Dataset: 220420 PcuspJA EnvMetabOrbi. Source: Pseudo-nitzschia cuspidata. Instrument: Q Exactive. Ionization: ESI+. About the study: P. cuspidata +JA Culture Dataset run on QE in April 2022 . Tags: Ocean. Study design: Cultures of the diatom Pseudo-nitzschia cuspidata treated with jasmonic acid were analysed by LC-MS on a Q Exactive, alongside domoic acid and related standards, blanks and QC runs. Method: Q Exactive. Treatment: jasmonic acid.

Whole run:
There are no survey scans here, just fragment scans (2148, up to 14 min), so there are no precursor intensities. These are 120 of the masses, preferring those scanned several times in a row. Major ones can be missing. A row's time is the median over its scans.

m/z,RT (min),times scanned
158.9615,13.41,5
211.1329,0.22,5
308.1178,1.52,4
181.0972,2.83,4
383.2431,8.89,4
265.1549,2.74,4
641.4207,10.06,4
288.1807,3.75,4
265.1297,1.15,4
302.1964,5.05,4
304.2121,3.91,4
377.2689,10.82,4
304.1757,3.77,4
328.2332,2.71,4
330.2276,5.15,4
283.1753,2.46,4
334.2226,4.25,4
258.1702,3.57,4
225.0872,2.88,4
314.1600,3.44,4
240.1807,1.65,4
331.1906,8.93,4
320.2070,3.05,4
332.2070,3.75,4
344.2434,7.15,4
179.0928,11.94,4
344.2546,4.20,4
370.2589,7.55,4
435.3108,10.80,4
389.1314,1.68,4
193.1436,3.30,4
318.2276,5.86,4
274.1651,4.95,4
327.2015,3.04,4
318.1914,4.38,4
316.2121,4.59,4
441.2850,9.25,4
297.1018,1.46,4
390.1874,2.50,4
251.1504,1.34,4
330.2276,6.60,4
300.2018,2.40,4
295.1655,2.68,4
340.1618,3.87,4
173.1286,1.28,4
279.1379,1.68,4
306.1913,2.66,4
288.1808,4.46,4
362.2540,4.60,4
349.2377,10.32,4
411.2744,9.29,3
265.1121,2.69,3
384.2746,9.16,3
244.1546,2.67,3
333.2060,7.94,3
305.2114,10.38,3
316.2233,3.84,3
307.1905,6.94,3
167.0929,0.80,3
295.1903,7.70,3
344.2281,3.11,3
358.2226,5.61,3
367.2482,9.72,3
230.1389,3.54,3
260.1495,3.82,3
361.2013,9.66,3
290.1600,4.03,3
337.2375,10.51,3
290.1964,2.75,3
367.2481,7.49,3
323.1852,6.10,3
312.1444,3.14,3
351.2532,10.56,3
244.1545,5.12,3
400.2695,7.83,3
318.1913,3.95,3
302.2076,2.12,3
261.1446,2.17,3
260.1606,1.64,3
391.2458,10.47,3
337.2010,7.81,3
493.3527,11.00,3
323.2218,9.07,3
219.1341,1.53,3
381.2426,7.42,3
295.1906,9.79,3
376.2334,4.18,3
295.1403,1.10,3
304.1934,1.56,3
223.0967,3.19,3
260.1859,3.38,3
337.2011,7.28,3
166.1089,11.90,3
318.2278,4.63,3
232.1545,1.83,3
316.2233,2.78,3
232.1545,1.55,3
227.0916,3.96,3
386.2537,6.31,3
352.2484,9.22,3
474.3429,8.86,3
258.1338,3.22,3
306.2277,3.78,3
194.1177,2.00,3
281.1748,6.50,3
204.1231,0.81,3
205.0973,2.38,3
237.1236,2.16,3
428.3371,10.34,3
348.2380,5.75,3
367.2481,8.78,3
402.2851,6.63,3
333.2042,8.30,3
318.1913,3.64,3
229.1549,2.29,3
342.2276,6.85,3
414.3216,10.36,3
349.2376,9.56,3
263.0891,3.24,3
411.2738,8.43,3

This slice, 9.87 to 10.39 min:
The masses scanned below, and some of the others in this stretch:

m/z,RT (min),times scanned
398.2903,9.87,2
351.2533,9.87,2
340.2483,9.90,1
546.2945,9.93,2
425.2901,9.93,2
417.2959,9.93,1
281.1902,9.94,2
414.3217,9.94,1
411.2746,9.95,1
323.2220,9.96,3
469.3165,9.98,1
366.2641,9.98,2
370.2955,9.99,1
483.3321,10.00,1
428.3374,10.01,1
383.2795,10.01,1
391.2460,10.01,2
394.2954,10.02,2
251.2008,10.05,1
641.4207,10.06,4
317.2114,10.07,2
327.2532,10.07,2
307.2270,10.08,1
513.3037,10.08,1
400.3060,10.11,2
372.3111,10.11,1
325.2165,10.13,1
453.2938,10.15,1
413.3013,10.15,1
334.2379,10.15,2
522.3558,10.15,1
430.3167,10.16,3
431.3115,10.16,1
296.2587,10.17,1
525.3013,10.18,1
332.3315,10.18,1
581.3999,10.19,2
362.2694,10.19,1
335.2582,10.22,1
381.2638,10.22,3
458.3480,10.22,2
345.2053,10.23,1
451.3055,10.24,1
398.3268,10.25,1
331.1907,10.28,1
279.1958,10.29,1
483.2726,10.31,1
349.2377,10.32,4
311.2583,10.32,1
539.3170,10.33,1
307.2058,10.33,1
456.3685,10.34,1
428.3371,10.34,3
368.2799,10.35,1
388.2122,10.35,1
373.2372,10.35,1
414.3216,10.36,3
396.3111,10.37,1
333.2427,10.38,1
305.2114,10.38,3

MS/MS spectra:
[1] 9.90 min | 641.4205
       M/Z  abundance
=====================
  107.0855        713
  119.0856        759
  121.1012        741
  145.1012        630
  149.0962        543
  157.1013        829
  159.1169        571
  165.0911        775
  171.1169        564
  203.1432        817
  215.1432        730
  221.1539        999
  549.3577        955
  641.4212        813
Ion formula C42H57O5+; adduct and structure open.
Assigned peaks:
107.0855 C8H11+
119.0856 C9H11+
145.1012 C11H13+
149.0962 C10H13O+
157.1013 C12H13+
159.1169 C12H15+
165.0911 C10H13O2+
171.1169 C13H15+
203.1432 C14H19O+
215.1432 C15H19O+
221.1539 C14H21O2+
549.3577 C35H49O5+ (C7H8 lost)
641.4212 precursor
Chance of each structure for C42H58O6 [M+H-H2O]+:
Fucoxanthin, CC(=O)OC1CC(C)(C)C(=C=CC(C)=CC=CC(C)=CC=CC=C(C)C=CC=C(C)C(=O)CC23OC2(C)CC(O)CC3(C)C)C(C)(O)C1 0.23
none of these 0.77

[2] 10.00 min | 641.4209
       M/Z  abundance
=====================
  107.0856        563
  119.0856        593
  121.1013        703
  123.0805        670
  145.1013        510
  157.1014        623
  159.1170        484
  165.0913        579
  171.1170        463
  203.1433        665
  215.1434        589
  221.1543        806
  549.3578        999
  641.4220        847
Ion formula C42H57O5+; adduct and structure open.
Assigned peaks:
107.0856 C8H11+
119.0856 C9H11+
145.1013 C11H13+
157.1014 C12H13+
159.1170 C12H15+
165.0913 C10H13O2+
171.1170 C13H15+
203.1433 C14H19O+
215.1434 C15H19O+
221.1543 C14H21O2+
549.3578 C35H49O5+ (C7H8 lost)
641.4220 precursor
Chance of each structure for C42H58O6 [M+H-H2O]+:
Fucoxanthin, CC(=O)OC1CC(C)(C)C(=C=CC(C)=CC=CC(C)=CC=CC=C(C)C=CC=C(C)C(=O)CC23OC2(C)CC(O)CC3(C)C)C(C)(O)C1 0.23
none of these 0.77

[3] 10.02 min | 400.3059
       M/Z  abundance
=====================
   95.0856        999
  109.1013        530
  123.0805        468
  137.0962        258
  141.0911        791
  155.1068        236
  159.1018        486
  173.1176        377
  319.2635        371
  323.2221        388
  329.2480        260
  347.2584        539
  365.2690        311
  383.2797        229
Likely formula C22H38O5 ([M+NH4]+, ion C22H42NO5+).
Assigned peaks:
95.0856 C7H11+
109.1013 C8H13+
141.0911 C8H13O2+
155.1068 C9H15O2+
159.1018 C8H15O3+
173.1176 C9H17O3+
319.2635 C21H35O2+
323.2221 C19H31O4+
329.2480 C22H33O2+
347.2584 C22H35O3+ (2 H2O + NH3 lost)
365.2690 C22H37O4+ (H2O + NH3 lost)
383.2797 C22H39O5+ (NH3 lost)

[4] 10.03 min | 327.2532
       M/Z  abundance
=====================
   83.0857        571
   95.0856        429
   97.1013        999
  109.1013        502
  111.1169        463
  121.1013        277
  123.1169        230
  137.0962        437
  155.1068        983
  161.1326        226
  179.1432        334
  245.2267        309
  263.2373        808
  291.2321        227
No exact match. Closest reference: FA 18:2 ([M+H]+ 281.2475), shifted by +46.0055 (+CH2O2). Formula C19H34O4, [M+H]+. The scaffold is a hypothesis.
Assigned peaks:
83.0857 C6H11+
95.0856 C7H11+
97.1013 C7H13+
109.1013 C8H13+
111.1169 C8H15+
123.1169 C9H15+
155.1068 C9H15O2+ (C10H20O2 lost)
161.1326 C12H17+
179.1432 C12H19O+ (C7H16O3 lost)
245.2267 C18H29+
263.2373 C18H31O+ (CH2O2 + H2O lost)
291.2321 C19H31O2+ (2 H2O lost)

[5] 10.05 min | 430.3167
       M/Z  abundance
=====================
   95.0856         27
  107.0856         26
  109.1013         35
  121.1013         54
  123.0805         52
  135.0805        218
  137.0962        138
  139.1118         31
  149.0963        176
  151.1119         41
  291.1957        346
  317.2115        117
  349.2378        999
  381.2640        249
Likely formula C23H40O6 ([M+NH4]+, ion C23H44NO6+).
Assigned peaks:
135.0805 C9H11O+
149.0963 C10H13O+
151.1119 C10H15O+
317.2115 C20H29O3+
349.2378 C21H33O4+
381.2640 C22H37O5+

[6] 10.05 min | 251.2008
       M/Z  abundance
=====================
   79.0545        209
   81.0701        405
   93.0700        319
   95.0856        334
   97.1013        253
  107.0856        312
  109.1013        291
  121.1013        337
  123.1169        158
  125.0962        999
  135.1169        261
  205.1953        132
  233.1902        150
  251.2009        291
Ion formula C16H27O2+; adduct and structure open.
Assigned peaks:
79.0545 C6H7+ (C10H20O2 lost)
81.0701 C6H9+ (C10H18O2 lost)
93.0700 C7H9+ (C9H18O2 lost)
95.0856 C7H11+ (C9H16O2 lost)
97.1013 C7H13+ (C9H14O2 lost)
107.0856 C8H11+ (C8H16O2 lost)
109.1013 C8H13+ (C8H14O2 lost)
123.1169 C9H15+ (C7H12O2 lost)
125.0962 C8H13O+ (C8H14O lost)
135.1169 C10H15+ (C6H12O2 lost)
205.1953 C15H25+ (CH2O2 lost)
233.1902 C16H25O+ (H2O lost)
251.2009 precursor

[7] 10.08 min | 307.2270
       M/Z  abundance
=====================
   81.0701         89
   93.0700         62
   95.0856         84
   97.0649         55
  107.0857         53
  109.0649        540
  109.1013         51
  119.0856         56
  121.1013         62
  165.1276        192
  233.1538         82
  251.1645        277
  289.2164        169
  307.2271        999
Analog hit: FA 18:3 | [M+H]+ | delta +27.9949 | +CO. Ion C19H31O3+, neutral C19H30O3. The formula is firmer than the structure.
Assigned peaks:
81.0701 C6H9+
93.0700 C7H9+
95.0856 C7H11+
97.0649 C6H9O+
107.0857 C8H11+
109.0649 C7H9O+ (C12H22O2 lost)
109.1013 C8H13+ (C11H18O3 lost)
119.0856 C9H11+ (C10H20O3 lost)
165.1276 C11H17O+ (C8H14O2 lost)
251.1645 C15H23O3+ (C4H8 lost)
289.2164 C19H29O2+ (H2O lost)
307.2271 precursor

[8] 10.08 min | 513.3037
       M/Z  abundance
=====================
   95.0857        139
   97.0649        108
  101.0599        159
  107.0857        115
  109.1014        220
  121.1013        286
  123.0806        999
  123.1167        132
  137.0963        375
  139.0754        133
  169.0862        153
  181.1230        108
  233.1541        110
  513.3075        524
Fragments with one fitting formula: 169.0862 C9H13O3+, 139.0754 C8H11O2+, 123.1167 C9H15+, 109.1014 C8H13+, 107.0857 C8H11+, 101.0599 C5H9O2+, 97.0649 C6H9O+, 95.0857 C7H11+. Ranked ion formulas (unconfirmed): C31H45O4S+, score 0.32; C25H46NaO9+, score 0.12.

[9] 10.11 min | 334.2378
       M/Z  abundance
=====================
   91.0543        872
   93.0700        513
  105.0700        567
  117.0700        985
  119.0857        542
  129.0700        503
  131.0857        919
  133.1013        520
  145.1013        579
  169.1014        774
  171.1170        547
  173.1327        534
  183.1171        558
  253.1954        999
Likely formula C20H28O3 ([M+NH4]+, ion C20H32NO3+).
Assigned peaks:
91.0543 C7H7+
93.0700 C7H9+
105.0700 C8H9+
117.0700 C9H9+
119.0857 C9H11+
129.0700 C10H9+
131.0857 C10H11+
145.1013 C11H13+ (C9H19NO3 lost)
169.1014 C13H13+
171.1170 C13H15+ (C7H17NO3 lost)
173.1327 C13H17+ (C7H15NO3 lost)
183.1171 C14H15+
253.1954 C19H25+

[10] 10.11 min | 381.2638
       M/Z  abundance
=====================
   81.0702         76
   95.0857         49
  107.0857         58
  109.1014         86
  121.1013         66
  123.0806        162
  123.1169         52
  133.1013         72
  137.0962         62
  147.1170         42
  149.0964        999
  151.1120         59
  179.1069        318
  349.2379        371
Ion formula C22H37O5+; adduct and structure open.
Assigned peaks:
81.0702 C6H9+
95.0857 C7H11+
107.0857 C8H11+
109.1014 C8H13+
123.1169 C9H15+
147.1170 C11H15+
149.0964 C10H13O+
151.1120 C10H15O+
179.1069 C11H15O2+
349.2379 C21H33O4+ (CH4O lost)

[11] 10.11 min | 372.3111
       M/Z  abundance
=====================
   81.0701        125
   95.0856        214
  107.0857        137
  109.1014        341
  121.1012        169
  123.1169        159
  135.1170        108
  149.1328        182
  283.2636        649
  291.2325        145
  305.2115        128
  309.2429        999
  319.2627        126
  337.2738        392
Ion formula C21H42NO4+; adduct and structure open.
Assigned peaks:
81.0701 C6H9+
95.0856 C7H11+
107.0857 C8H11+
109.1014 C8H13+
123.1169 C9H15+
135.1170 C10H15+
149.1328 C11H17+
283.2636 C18H35O2+ (C3H7NO2 lost)
291.2325 C19H31O2+
309.2429 C19H33O3+
319.2627 C21H35O2+ (2 H2O + NH3 lost)
337.2738 C21H37O3+ (H2O + NH3 lost)

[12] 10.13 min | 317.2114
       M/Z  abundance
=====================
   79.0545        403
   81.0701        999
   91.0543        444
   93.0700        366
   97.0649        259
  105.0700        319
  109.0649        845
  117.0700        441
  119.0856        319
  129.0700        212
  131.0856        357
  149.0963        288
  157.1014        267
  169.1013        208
Ion formula C20H29O3+; adduct and structure open.
Assigned peaks:
79.0545 C6H7+
81.0701 C6H9+
91.0543 C7H7+
93.0700 C7H9+
97.0649 C6H9O+
105.0700 C8H9+
109.0649 C7H9O+
117.0700 C9H9+
119.0856 C9H11+ (C11H18O3 lost)
129.0700 C10H9+ (C10H20O3 lost)
131.0856 C10H11+ (C10H18O3 lost)
149.0963 C10H13O+ (C10H16O2 lost)
157.1014 C12H13+ (C8H16O3 lost)
169.1013 C13H13+ (C7H16O3 lost)

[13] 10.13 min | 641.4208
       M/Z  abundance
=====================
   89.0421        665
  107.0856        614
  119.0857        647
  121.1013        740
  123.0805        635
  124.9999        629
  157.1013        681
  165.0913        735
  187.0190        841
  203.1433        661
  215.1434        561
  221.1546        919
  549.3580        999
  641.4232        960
Ion formula C42H57O5+; adduct and structure open. Class: Prenol lipids.
Assigned peaks:
107.0856 C8H11+
119.0857 C9H11+
157.1013 C12H13+
165.0913 C10H13O2+
203.1433 C14H19O+
215.1434 C15H19O+
221.1546 C14H21O2+
549.3580 C35H49O5+ (C7H8 lost)
641.4232 precursor
Chance of each structure for C42H58O6 [M+H-H2O]+:
Fucoxanthin, CC(=O)OC1CC(C)(C)C(=C=CC(C)=CC=CC(C)=CC=CC=C(C)C=CC=C(C)C(=O)CC23OC2(C)CC(O)CC3(C)C)C(C)(O)C1 0.23
none of these 0.77

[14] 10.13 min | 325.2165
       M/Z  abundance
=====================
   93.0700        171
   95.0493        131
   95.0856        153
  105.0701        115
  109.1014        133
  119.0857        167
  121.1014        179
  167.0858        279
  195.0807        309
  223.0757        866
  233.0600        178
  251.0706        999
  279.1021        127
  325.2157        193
Fragments with one fitting formula: 119.0857 C9H11+, 109.1014 C8H13+, 105.0701 C8H9+, 95.0856 C7H11+, 95.0493 C6H7O+, 93.0700 C7H9+.

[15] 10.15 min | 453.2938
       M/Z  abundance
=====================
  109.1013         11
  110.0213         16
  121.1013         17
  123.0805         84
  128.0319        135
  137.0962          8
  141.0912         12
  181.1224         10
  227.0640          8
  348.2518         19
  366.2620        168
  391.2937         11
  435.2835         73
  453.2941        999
Likely formula C22H42N2O6 ([M+Na]+, ion C22H42N2NaO6+). Class: Carboxylic acids and derivatives.
Assigned peaks:
109.1013 C8H13+
110.0213 C3H5NNaO2+
128.0319 C3H7NNaO3+
141.0912 C8H13O2+
181.1224 C11H17O2+
227.0640 C7H12N2NaO5+
348.2518 C19H35NNaO3+ (C3H7NO3 lost)
366.2620 C19H37NNaO4+ (C3H5NO2 lost)
391.2937 C21H40N2NaO3+ (CH2O3 lost)
435.2835 C22H40N2NaO5+ (H2O lost)
453.2941 precursor
Chance of each structure for C22H42N2O6 [M+Na]+:
N-3-hydroxy-13-methyl-hexadecanoyl glycyl-serine, CC(C)CCCCCCCCCCCC(O)CC(=O)NCC(=O)NC(CO)C(=O)O 0.44
CCCCCCCCCCCCCCC(O)CC(=O)NCC(=O)NC(CO)C(=O)O (in silico) 0.05
none of these 0.51

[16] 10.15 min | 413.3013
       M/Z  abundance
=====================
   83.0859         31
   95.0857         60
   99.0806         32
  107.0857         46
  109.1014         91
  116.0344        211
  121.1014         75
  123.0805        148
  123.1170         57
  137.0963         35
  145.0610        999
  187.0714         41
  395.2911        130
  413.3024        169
Ion formula C22H41N2O5+; adduct and structure open. Another ion of the same compound would help confirm this.
Assigned peaks:
95.0857 C7H11+
107.0857 C8H11+
109.1014 C8H13+
116.0344 C4H6NO3+
123.1170 C9H15+
145.0610 C5H9N2O3+
187.0714 C7H11N2O4+
395.2911 C22H39N2O4+ (H2O lost)
413.3024 precursor

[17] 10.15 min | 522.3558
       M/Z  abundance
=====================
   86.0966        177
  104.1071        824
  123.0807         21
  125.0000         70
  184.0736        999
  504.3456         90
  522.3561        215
Level 3: LPC 18:1 | C26H52NO7P | [M+H]+.
Assigned peaks:
86.0966 C5H12N+
104.1071 C5H14NO+
125.0000 C2H6O4P+
184.0736 C5H15NO4P+
504.3456 C26H51NO6P+ (H2O lost)
522.3561 precursor

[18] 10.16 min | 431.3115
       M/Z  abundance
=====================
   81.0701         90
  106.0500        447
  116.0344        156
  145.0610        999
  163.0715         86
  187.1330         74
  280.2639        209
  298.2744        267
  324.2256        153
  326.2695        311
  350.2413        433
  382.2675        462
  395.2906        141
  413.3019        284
Appears at about the same time as scan 15, and together they fit one molecule, C22H42N2O6, as [M+Na]+ there and [M+H]+ here. The ion is then C22H43N2O6+.
Assigned peaks:
81.0701 C6H9+
106.0500 C3H8NO3+
116.0344 C4H6NO3+
145.0610 C5H9N2O3+
163.0715 C5H11N2O4+
187.1330 C10H19O3+
280.2639 C18H34NO+ (C4H9NO5 lost)
298.2744 C18H36NO2+ (C4H7NO4 lost)
326.2695 C19H36NO3+ (C3H7NO3 lost)
395.2906 C22H39N2O4+ (2 H2O lost)
413.3019 C22H41N2O5+ (H2O lost)

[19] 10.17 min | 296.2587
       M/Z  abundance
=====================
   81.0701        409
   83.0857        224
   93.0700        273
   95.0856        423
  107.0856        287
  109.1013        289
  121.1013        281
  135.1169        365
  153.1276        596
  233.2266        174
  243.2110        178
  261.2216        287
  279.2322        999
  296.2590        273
Ion formula C18H34NO2+; adduct and structure open.
Assigned peaks:
81.0701 C6H9+
83.0857 C6H11+
93.0700 C7H9+
95.0856 C7H11+
107.0856 C8H11+ (C10H23NO2 lost)
109.1013 C8H13+ (C10H21NO2 lost)
135.1169 C10H15+ (C8H19NO2 lost)
153.1276 C10H17O+ (C8H17NO lost)
233.2266 C17H29+ (CH5NO2 lost)
243.2110 C18H27+ (2 H2O + NH3 lost)
261.2216 C18H29O+ (H2O + NH3 lost)
279.2322 C18H31O2+ (NH3 lost)
296.2590 precursor

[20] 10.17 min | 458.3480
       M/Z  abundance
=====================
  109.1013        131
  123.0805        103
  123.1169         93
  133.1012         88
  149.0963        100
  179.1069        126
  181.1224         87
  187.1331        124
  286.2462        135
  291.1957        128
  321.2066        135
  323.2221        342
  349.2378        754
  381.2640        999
Fragments with one fitting formula: 149.0963 C10H13O+, 123.1169 C9H15+, 109.1013 C8H13+. Ranked ion formulas (unconfirmed): C25H48NO6+, score 0.11.

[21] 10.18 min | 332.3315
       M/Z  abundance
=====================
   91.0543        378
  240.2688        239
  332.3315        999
[M]+ of C23H42N: Benzyl-dimethyl-tetradecylammonium, CCCCCCCCCCCCCC[N+](C)(C)Cc1ccccc1, or an isomer much like it. Class: Benzene and substituted derivatives.
Assigned peaks:
91.0543 C7H7+
240.2688 C16H34N+ (C7H8 lost)
332.3315 precursor

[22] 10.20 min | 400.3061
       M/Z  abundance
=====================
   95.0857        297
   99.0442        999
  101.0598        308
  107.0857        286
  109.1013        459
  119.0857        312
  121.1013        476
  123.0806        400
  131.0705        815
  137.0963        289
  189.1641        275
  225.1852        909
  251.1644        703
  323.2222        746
Likely formula C22H38O5 ([M+NH4]+, ion C22H42NO5+).
Assigned peaks:
95.0857 C7H11+
99.0442 C5H7O2+
101.0598 C5H9O2+
107.0857 C8H11+
109.1013 C8H13+
119.0857 C9H11+
131.0705 C6H11O3+
189.1641 C14H21+
225.1852 C14H25O2+ (C8H17NO3 lost)
323.2222 C19H31O4+

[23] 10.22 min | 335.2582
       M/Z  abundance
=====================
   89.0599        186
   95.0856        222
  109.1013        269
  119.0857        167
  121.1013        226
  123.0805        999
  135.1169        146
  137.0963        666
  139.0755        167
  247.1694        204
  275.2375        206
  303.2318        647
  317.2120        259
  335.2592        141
Formula only (level 4): ion C21H35O3+; adduct uncertain.
Assigned peaks:
95.0856 C7H11+
109.1013 C8H13+
119.0857 C9H11+
135.1169 C10H15+
139.0755 C8H11O2+ (C13H24O lost)
247.1694 C16H23O2+ (C5H12O lost)
275.2375 C19H31O+ (C2H4O2 lost)
303.2318 C20H31O2+ (CH4O lost)
335.2592 precursor

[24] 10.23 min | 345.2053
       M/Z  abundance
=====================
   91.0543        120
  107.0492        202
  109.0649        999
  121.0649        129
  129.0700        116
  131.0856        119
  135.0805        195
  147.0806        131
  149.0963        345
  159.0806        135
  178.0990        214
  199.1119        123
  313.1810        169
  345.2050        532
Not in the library, but it fragments like Gestoden (C#CC1(O)C=CC2C3CC=C4CC(=O)CCC4C3CCC21CC) offset by +34.0055 = +H2O2. That gives C21H28O4 ([M+H]+). The scaffold is a hypothesis.
Assigned peaks:
91.0543 C7H7+
107.0492 C7H7O+
109.0649 C7H9O+
121.0649 C8H9O+
129.0700 C10H9+
131.0856 C10H11+
135.0805 C9H11O+
147.0806 C10H11O+ (C11H18O3 lost)
149.0963 C10H13O+ (C11H16O3 lost)
159.0806 C11H11O+ (C10H18O3 lost)
345.2050 precursor

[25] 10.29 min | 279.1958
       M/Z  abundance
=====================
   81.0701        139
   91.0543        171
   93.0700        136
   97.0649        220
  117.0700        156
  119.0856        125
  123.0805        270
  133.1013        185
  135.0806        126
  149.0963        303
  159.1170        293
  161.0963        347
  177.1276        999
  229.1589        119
Ion formula C17H27O3+; adduct and structure open.
Assigned peaks:
81.0701 C6H9+ (C11H18O3 lost)
91.0543 C7H7+ (C10H20O3 lost)
93.0700 C7H9+ (C10H18O3 lost)
97.0649 C6H9O+ (C11H18O2 lost)
117.0700 C9H9+ (C8H18O3 lost)
119.0856 C9H11+ (C8H16O3 lost)
135.0806 C9H11O+ (C8H16O2 lost)
149.0963 C10H13O+ (C7H14O2 lost)
159.1170 C12H15+ (C5H12O3 lost)
161.0963 C11H13O+ (C6H14O2 lost)
177.1276 C12H17O+ (C5H10O2 lost)
229.1589 C16H21O+

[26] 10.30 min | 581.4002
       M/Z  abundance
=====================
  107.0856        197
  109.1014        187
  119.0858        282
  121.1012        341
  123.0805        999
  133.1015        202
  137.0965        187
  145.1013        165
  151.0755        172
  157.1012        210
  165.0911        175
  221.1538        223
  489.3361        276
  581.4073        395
Fragments with one fitting formula: 157.1012 C12H13+, 151.0755 C9H11O2+, 145.1013 C11H13+, 119.0858 C9H11+, 109.1014 C8H13+, 107.0856 C8H11+. Ranked ion formulas (unconfirmed): C40H53O3+, score 0.49. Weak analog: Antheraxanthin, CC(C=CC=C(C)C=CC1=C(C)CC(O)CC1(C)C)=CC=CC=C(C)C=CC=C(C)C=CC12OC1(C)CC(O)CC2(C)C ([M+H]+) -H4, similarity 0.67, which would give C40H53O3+.

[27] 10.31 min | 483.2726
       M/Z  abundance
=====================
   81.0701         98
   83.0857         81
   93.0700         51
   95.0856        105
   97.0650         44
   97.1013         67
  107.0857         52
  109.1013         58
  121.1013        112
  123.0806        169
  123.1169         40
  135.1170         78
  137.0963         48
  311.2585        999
Likely formula C22H43O9P ([M+H]+, ion C22H44O9P+).
Assigned peaks:
81.0701 C6H9+
83.0857 C6H11+
93.0700 C7H9+
95.0856 C7H11+
97.0650 C6H9O+
97.1013 C7H13+
107.0857 C8H11+
109.1013 C8H13+
135.1170 C10H15+
311.2585 C19H35O3+ (C3H9O6P lost)

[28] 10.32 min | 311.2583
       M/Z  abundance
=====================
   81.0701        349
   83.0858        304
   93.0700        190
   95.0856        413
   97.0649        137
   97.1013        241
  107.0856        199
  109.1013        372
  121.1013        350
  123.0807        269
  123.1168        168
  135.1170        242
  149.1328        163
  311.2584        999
Ion formula C19H35O3+; adduct and structure open.
Assigned peaks:
81.0701 C6H9+
83.0858 C6H11+
93.0700 C7H9+
95.0856 C7H11+
97.0649 C6H9O+
97.1013 C7H13+
107.0856 C8H11+
109.1013 C8H13+
123.1168 C9H15+ (C10H20O3 lost)
135.1170 C10H15+ (C9H20O3 lost)
149.1328 C11H17+ (C8H18O3 lost)
311.2584 precursor

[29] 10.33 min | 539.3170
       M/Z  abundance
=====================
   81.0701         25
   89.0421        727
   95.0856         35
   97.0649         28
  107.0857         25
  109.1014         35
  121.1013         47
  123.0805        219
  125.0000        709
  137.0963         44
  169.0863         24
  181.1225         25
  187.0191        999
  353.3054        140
Ranked ion formulas (unconfirmed): C26H52O7PS+, score 0.12.

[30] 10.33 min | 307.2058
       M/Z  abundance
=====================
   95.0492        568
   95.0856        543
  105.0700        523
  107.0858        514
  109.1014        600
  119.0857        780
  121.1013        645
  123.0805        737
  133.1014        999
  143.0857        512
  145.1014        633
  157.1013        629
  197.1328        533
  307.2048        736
Tentative composition C22H27O+. The call may need more than this one scan.
Assigned peaks:
95.0492 C6H7O+
95.0856 C7H11+
105.0700 C8H9+
107.0858 C8H11+
109.1014 C8H13+ (C14H14O lost)
119.0857 C9H11+ (C13H16O lost)
143.0857 C11H11+ (C11H16O lost)
145.1014 C11H13+ (C11H14O lost)
157.1013 C12H13+ (C10H14O lost)
197.1328 C15H17+ (C7H10O lost)
307.2048 precursor

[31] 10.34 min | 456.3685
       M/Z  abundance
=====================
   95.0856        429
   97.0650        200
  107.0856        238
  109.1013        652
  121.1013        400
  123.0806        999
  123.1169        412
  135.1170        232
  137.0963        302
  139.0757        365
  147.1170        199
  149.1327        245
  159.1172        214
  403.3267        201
Likely formula C26H46O5 ([M+NH4]+, ion C26H50NO5+).
Assigned peaks:
95.0856 C7H11+
97.0650 C6H9O+
107.0856 C8H11+
109.1013 C8H13+
123.1169 C9H15+
135.1170 C10H15+
139.0757 C8H11O2+
147.1170 C11H15+
149.1327 C11H17+
159.1172 C12H15+

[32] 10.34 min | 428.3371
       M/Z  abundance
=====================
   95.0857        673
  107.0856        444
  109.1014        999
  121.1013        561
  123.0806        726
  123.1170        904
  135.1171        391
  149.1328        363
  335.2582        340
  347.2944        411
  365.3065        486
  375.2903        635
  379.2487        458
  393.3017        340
Likely formula C24H42O5 ([M+NH4]+, ion C24H46NO5+).
Assigned peaks:
95.0857 C7H11+
107.0856 C8H11+
109.1014 C8H13+
123.1170 C9H15+
135.1171 C10H15+
149.1328 C11H17+
335.2582 C21H35O3+
347.2944 C23H39O2+
365.3065 C23H41O3+ (CH5NO2 lost)
375.2903 C24H39O3+ (2 H2O + NH3 lost)

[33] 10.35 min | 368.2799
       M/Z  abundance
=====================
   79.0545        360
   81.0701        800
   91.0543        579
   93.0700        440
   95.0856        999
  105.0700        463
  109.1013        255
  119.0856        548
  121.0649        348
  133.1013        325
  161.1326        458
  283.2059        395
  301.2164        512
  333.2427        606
Likely formula C21H34O4 ([M+NH4]+, ion C21H38NO4+).
Assigned peaks:
79.0545 C6H7+
81.0701 C6H9+
91.0543 C7H7+
93.0700 C7H9+
95.0856 C7H11+
105.0700 C8H9+
109.1013 C8H13+
119.0856 C9H11+
121.0649 C8H9O+
161.1326 C12H17+
283.2059 C20H27O+
301.2164 C20H29O2+
333.2427 C21H33O3+ (H2O + NH3 lost)

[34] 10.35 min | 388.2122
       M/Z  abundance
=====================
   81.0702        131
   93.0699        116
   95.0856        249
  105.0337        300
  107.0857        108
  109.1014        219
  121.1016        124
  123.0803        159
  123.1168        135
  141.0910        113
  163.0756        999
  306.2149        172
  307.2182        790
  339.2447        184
Tentative composition C22H30NO5+.
Assigned peaks:
81.0702 C6H9+
93.0699 C7H9+
95.0856 C7H11+
105.0337 C7H5O+
107.0857 C8H11+
109.1014 C8H13+
123.1168 C9H15+
141.0910 C8H13O2+
163.0756 C10H11O2+

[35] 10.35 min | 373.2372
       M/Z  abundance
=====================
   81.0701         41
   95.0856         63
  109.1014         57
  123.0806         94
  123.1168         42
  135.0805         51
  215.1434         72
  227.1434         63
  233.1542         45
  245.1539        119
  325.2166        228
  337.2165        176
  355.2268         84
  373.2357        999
Tentative composition C23H33O4+. Another ion of the same compound would help confirm this.
Assigned peaks:
81.0701 C6H9+
95.0856 C7H11+
109.1014 C8H13+
123.1168 C9H15+
135.0805 C9H11O+
215.1434 C15H19O+ (C8H14O3 lost)
227.1434 C16H19O+ (C7H14O3 lost)
233.1542 C15H21O2+ (C8H12O2 lost)
245.1539 C16H21O2+ (C7H12O2 lost)
325.2166 C22H29O2+ (CH4O2 lost)
337.2165 C23H29O2+ (2 H2O lost)
355.2268 C23H31O3+ (H2O lost)
373.2357 precursor

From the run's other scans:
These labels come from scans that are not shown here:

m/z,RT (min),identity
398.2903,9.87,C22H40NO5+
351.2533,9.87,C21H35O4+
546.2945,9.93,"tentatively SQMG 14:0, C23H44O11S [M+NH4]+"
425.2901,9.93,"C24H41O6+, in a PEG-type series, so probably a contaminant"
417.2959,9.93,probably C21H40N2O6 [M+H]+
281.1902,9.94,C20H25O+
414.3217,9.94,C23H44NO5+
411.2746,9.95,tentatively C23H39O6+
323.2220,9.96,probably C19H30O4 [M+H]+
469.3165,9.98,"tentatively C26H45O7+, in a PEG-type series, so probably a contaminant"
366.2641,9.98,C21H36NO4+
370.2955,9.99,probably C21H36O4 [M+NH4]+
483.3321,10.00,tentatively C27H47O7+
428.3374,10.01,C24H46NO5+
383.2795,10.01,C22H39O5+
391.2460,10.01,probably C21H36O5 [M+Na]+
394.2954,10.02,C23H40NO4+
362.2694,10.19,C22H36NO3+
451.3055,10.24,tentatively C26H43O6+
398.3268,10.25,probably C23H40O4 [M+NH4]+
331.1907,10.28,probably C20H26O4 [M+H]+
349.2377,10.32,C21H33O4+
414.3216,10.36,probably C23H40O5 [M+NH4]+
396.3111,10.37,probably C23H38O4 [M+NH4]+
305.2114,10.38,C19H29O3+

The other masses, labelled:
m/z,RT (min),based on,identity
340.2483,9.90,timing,probably [M+NH4]+ of the molecule that gives 323.2220 (C19H30O4)
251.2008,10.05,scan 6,C16H27O2+
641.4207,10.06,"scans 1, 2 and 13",C42H57O5+
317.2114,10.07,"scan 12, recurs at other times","C20H29O3+ (perhaps background, or a peak's tail)"
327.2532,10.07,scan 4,probably C19H34O4 [M+H]+
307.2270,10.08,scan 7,probably C19H30O3 [M+H]+
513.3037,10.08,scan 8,unlabelled
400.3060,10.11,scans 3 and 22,probably C22H38O5 [M+NH4]+
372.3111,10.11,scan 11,C21H42NO4+
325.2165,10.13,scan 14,unlabelled
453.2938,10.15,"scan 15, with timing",probably [M+Na]+ of the molecule that gives 431.3115 (C22H42N2O6)
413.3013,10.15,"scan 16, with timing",probably [M+H-H2O]+ of the molecule that gives 431.3115 (C22H42N2O6)
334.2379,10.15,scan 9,probably C20H28O3 [M+NH4]+
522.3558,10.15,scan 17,"LPC 18:1, C26H52NO7P [M+H]+"
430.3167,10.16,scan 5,probably C23H40O6 [M+NH4]+
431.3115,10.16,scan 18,probably C22H42N2O6 [M+H]+
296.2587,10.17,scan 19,C18H34NO2+
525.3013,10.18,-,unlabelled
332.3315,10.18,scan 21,"Benzyl-dimethyl-tetradecylammonium or an isomer, C23H42N [M]+, usually a lab contaminant"
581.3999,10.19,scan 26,unlabelled
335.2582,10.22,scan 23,C21H35O3+
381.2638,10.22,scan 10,"C22H37O5+, in a PEG-type series, so probably a contaminant"
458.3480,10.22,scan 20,unlabelled
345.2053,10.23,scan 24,probably C21H28O4 [M+H]+
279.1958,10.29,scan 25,C17H27O3+
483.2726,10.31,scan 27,probably C22H43O9P [M+H]+
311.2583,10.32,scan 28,C19H35O3+
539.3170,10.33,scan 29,unlabelled
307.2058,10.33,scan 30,tentatively C22H27O+
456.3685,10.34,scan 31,probably C26H46O5 [M+NH4]+
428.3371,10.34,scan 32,probably C24H42O5 [M+NH4]+
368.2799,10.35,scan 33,probably C21H34O4 [M+NH4]+
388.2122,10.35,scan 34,tentatively C22H30NO5+
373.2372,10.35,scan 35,tentatively C23H33O4+
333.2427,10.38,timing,probably [M+H-H2O]+ of the molecule that gives 368.2799 (C21H34O4)

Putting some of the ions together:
- At 9.96 min, 2 masses probably come from one molecule, C19H30O4: 323.2220 [M+H]+ and 340.2483 [M+NH4]+.
- At 10.16 min, 3 masses probably come from one molecule, C22H42N2O6: 431.3115 [M+H]+, 453.2938 [M+Na]+ and 413.3013 [M+H-H2O]+.
- At 10.35 min, 2 masses probably come from one molecule, C21H34O4: 368.2799 [M+NH4]+ and 333.2427 [M+H-H2O]+.